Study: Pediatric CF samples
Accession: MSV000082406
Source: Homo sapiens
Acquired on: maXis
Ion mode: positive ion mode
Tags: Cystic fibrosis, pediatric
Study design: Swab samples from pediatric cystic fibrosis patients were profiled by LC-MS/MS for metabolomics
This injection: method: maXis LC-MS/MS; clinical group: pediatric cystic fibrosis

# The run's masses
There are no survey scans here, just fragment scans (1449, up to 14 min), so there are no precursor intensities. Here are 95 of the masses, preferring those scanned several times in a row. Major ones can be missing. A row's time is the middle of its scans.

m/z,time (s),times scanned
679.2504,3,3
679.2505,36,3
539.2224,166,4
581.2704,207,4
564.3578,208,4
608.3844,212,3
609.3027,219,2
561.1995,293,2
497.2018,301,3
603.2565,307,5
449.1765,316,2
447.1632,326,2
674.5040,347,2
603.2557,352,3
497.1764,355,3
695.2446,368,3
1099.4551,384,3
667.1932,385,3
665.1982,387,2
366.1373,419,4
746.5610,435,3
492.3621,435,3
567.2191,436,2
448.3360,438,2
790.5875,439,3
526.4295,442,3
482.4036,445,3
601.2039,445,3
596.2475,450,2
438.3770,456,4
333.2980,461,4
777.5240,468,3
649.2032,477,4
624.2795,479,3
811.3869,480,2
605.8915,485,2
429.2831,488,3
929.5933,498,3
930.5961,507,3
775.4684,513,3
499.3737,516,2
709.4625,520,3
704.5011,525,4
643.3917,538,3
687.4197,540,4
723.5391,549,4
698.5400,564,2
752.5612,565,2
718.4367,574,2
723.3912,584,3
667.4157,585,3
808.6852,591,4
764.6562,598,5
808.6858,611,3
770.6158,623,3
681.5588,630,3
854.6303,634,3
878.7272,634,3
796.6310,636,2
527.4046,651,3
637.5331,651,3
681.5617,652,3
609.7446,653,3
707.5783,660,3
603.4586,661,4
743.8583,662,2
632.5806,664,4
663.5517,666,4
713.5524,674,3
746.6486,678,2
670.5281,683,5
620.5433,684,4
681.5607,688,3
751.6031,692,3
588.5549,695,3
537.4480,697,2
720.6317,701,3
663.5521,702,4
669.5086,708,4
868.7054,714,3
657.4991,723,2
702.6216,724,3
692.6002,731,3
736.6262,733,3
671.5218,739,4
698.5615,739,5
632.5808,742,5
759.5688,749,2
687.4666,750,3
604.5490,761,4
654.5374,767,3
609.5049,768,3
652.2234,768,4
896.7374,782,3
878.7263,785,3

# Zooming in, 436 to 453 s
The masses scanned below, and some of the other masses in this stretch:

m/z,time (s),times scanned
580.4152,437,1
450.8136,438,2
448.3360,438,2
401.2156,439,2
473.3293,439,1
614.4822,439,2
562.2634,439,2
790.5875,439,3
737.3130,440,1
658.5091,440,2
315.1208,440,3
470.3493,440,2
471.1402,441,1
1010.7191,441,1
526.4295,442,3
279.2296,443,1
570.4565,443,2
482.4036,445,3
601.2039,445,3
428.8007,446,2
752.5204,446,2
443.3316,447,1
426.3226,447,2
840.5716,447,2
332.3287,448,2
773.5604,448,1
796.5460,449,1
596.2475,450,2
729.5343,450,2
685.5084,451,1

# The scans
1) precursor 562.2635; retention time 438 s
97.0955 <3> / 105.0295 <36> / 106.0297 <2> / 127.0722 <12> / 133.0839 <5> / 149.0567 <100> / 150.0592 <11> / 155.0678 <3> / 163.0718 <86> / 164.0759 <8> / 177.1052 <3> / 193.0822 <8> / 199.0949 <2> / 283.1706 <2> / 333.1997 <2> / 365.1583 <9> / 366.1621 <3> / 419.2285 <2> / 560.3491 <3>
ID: Best ion formula, uncertain: C29H40NO10+. This ion alone may not settle the call. Some main peaks are unassigned, so the spectrum may be mixed.

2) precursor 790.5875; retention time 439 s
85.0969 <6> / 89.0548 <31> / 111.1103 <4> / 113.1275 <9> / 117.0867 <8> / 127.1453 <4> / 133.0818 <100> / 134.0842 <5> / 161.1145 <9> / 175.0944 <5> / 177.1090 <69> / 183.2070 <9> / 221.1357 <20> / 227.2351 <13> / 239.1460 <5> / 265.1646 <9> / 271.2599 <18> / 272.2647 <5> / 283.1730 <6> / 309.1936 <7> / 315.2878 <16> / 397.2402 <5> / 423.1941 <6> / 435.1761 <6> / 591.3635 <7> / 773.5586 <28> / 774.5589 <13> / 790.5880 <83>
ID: The ion is C39H84NO14+. A better scan would help confirm this. Some main peaks are unassigned, so the spectrum may be mixed.

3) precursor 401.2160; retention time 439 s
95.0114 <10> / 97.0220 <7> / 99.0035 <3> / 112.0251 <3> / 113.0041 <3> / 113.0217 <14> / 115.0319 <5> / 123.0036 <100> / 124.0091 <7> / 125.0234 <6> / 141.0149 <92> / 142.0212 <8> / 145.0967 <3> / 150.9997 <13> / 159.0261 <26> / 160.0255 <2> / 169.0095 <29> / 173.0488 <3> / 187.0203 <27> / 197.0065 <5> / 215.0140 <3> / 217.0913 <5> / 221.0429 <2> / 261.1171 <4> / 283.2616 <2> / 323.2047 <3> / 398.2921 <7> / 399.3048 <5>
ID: C20H33O8+; most likely C20H32O8 as [M+H]+. No structure assigned. Some main peaks are unassigned, so the spectrum may be mixed.

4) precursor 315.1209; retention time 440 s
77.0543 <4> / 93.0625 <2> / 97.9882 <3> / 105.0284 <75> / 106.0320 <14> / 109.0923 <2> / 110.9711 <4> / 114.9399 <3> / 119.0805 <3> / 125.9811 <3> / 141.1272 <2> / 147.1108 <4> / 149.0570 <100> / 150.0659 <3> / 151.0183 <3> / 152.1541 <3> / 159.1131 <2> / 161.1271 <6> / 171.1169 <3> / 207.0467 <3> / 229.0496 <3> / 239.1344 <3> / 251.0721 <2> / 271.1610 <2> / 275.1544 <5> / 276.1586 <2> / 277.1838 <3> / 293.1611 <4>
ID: The ion is C18H19O5+. Some main peaks are unassigned, so the spectrum may be mixed.

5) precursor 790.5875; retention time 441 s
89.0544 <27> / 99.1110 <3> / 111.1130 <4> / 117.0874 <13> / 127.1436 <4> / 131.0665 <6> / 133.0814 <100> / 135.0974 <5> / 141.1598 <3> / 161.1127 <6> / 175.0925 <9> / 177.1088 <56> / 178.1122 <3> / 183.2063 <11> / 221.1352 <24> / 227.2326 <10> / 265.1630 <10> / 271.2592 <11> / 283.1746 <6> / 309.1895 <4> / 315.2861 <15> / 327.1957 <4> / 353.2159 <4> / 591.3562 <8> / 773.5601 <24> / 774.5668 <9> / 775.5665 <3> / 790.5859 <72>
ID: Best ion formula, uncertain: C39H84NO14+. A better scan would help confirm this. Some main peaks are unassigned, so the spectrum may be mixed.

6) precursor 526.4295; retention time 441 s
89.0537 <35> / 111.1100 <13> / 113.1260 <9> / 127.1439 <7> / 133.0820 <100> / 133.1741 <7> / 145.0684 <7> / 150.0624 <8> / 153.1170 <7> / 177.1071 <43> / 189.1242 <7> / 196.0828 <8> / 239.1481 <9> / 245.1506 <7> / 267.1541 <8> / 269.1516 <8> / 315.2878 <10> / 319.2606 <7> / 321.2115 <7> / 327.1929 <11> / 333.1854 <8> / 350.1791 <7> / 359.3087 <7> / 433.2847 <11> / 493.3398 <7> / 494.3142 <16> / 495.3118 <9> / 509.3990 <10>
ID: Best ion formula, uncertain: C27H60NO8+. Some main peaks are unassigned, so the spectrum may be mixed.

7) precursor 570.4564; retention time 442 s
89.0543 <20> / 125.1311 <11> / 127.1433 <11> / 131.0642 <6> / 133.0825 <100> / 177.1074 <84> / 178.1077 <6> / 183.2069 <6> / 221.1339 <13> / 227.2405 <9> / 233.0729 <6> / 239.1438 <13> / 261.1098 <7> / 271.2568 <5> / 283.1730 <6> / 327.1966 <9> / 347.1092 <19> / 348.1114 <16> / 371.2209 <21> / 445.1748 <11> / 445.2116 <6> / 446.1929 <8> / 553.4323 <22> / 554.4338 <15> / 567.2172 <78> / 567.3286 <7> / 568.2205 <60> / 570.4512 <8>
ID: Best ion formula, uncertain: C29H64NO9+. A better scan would help confirm this. Some main peaks are unassigned, so the spectrum may be mixed.

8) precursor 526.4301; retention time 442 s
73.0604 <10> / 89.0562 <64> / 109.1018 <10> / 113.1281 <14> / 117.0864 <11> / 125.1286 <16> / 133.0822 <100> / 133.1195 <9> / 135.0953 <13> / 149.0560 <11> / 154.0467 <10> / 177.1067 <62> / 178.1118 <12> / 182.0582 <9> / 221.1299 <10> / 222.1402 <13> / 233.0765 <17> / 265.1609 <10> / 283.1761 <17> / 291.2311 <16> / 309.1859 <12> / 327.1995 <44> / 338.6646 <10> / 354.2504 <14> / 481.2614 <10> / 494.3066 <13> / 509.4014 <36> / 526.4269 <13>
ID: Best ion formula, uncertain: C27H60NO8+. Some main peaks are unassigned, so the spectrum may be mixed.

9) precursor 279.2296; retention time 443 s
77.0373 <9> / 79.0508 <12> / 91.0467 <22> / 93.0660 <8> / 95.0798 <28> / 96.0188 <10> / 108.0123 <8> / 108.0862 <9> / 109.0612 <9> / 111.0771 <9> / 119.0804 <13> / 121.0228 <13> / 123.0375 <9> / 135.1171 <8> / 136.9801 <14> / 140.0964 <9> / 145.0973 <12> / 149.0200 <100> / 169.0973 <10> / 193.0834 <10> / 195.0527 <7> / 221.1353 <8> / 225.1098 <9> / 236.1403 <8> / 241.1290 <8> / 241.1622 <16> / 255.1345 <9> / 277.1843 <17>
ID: Best ion formula, uncertain: C18H31O2+. A better scan would help confirm this. Some main peaks are unassigned, so the spectrum may be mixed.

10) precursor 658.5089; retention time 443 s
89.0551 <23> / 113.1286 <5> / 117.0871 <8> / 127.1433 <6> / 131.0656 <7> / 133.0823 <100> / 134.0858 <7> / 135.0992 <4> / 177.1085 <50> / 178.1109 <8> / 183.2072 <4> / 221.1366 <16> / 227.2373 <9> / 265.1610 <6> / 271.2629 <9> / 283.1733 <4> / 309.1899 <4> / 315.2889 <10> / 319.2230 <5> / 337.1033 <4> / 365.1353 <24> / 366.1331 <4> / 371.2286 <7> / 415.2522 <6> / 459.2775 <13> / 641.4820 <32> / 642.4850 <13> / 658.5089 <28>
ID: The ion is C33H72NO11+. A better scan would help confirm this. Some main peaks are unassigned, so the spectrum may be mixed.

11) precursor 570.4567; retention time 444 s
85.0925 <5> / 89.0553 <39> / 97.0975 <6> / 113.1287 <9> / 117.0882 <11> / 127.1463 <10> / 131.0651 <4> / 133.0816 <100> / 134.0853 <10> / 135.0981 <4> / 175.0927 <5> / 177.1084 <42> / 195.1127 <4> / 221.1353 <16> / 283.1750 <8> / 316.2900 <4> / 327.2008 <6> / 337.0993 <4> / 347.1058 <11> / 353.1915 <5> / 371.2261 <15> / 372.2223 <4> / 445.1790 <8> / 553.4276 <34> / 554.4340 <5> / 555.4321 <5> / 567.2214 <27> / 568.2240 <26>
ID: C29H64NO9+; most likely C29H60O9 as [M+NH4]+. No structure assigned. Some main peaks are unassigned, so the spectrum may be mixed.

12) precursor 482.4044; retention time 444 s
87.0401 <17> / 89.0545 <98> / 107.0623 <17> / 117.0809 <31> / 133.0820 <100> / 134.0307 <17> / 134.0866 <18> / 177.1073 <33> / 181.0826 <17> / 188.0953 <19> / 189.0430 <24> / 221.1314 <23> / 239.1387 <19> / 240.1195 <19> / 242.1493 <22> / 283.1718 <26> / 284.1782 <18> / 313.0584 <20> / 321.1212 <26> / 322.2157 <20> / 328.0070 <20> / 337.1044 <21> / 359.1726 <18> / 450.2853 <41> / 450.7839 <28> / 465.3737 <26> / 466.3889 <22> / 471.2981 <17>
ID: Best ion formula, uncertain: C25H56NO7+. A better scan would help confirm this. Some main peaks are unassigned, so the spectrum may be mixed.

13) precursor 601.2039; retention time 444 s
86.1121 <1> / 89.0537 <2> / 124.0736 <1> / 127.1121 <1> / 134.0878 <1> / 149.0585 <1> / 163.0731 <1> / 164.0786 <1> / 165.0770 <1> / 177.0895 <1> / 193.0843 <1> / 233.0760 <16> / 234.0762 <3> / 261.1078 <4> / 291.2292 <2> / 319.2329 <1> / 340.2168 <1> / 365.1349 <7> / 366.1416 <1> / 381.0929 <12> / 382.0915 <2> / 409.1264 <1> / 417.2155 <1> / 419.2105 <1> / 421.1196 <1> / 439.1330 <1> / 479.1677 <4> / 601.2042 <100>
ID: Best ion formula, uncertain: C32H34NaO10+. A better scan would help confirm this.
Fragment ions:
- 127.1121 = C8H15O+
- 149.0585 = C9H9O2+
- 163.0731 = C8H12NaO2+
- 261.1078 = C13H18NaO4+
- 365.1349 = C20H22NaO5+
- 381.0929 = C19H18NaO7+
- 417.2155 = C29H30NaO+
- 439.1330 = C22H24NaO8+
- 601.2042 = C32H34NaO10+ precursor

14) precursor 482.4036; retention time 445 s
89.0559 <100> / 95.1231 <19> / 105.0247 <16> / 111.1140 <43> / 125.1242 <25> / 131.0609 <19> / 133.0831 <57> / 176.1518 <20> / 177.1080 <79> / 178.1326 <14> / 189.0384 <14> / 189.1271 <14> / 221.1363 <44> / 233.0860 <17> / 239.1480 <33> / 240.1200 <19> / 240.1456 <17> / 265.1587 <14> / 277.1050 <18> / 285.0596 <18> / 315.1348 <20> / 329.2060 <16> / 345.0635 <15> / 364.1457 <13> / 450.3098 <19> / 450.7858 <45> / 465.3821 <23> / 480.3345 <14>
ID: The ion is C25H56NO7+. A better scan would help confirm this. Some main peaks are unassigned, so the spectrum may be mixed.

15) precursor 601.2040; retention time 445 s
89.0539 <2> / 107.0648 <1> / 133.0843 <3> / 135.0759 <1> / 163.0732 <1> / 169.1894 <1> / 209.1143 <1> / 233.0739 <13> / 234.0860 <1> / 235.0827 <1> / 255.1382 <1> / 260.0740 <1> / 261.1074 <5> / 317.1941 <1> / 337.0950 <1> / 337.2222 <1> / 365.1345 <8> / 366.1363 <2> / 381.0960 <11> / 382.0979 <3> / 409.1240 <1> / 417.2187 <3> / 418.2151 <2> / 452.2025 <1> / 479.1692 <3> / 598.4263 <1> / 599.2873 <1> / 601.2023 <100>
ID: Best ion formula, uncertain: C32H34NaO10+. A better scan would help confirm this.

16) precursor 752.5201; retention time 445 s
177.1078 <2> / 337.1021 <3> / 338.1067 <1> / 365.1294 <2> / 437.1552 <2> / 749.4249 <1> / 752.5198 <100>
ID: Best ion formula, uncertain: C42H75NO8P+. A better scan would help confirm this.

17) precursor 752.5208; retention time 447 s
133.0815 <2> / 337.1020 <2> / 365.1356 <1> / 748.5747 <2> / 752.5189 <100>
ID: Best ion formula, uncertain: C42H75NO8P+. A better scan would help confirm this.

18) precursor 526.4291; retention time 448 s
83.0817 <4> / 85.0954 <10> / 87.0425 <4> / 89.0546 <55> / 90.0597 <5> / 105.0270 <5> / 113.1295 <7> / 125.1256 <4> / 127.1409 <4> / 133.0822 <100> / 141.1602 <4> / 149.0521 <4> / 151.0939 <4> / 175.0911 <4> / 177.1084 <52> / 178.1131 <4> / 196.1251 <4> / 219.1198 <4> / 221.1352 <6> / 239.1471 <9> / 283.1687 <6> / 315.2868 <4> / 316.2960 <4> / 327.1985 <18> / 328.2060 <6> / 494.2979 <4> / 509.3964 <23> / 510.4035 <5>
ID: Best ion formula, uncertain: C27H60NO8+. A better scan would help confirm this. Some main peaks are unassigned, so the spectrum may be mixed.

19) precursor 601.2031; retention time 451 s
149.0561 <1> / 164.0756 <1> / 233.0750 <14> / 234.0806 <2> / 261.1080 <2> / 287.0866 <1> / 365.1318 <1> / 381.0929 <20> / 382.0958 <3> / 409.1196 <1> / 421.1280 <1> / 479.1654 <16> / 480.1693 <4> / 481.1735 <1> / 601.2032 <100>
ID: Best ion formula, uncertain: C32H34NaO10+. A better scan would help confirm this.
Fragment ions:
- 261.1080 = C13H18NaO4+
- 365.1318 = C29H17+
- 381.0929 = C19H18NaO7+
- 421.1280 = C24H21O7+
- 479.1654 = C25H28NaO8+
- 601.2032 = C32H34NaO10+ precursor

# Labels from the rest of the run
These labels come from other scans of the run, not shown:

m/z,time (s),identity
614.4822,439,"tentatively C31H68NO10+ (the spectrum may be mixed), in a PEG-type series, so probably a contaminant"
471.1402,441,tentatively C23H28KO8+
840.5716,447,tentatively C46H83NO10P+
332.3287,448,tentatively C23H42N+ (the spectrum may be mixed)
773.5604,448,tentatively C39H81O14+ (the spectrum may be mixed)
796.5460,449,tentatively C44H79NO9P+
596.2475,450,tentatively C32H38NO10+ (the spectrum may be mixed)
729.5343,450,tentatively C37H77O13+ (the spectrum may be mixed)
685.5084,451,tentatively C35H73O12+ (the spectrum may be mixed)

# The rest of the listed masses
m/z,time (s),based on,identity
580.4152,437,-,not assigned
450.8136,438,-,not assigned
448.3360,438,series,"likely an ethoxylated polymer, in a series 44.026 Da apart in neutral mass"
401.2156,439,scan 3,probably C20H32O8 [M+H]+ (the spectrum may be mixed)
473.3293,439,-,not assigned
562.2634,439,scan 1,tentatively C29H40NO10+ (the spectrum may be mixed)
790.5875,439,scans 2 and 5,probably C39H84NO14+ (the spectrum may be mixed)
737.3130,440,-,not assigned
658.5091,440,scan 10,"probably C33H72NO11+ (the spectrum may be mixed), in a PEG-type series, so probably a contaminant"
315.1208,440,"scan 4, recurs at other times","probably C18H19O5+ (the spectrum may be mixed) (perhaps background, or a peak's tail)"
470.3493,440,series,"likely an ethoxylated polymer, in a series 44.026 Da apart in neutral mass"
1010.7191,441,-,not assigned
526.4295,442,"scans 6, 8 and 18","tentatively C27H60NO8+ (the spectrum may be mixed), in a PEG-type series, so probably a contaminant"
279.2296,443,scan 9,tentatively C18H31O2+ (the spectrum may be mixed)
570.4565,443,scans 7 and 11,"probably C29H60O9 [M+NH4]+ (the spectrum may be mixed), in a PEG-type series, so probably a contaminant"
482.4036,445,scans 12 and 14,"tentatively C25H56NO7+ (the spectrum may be mixed), in a PEG-type series, so probably a contaminant"
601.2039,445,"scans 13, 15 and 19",tentatively C32H34NaO10+
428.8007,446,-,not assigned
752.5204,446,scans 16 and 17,tentatively C42H75NO8P+
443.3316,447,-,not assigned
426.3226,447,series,"likely an ethoxylated polymer, in a series 44.026 Da apart in neutral mass"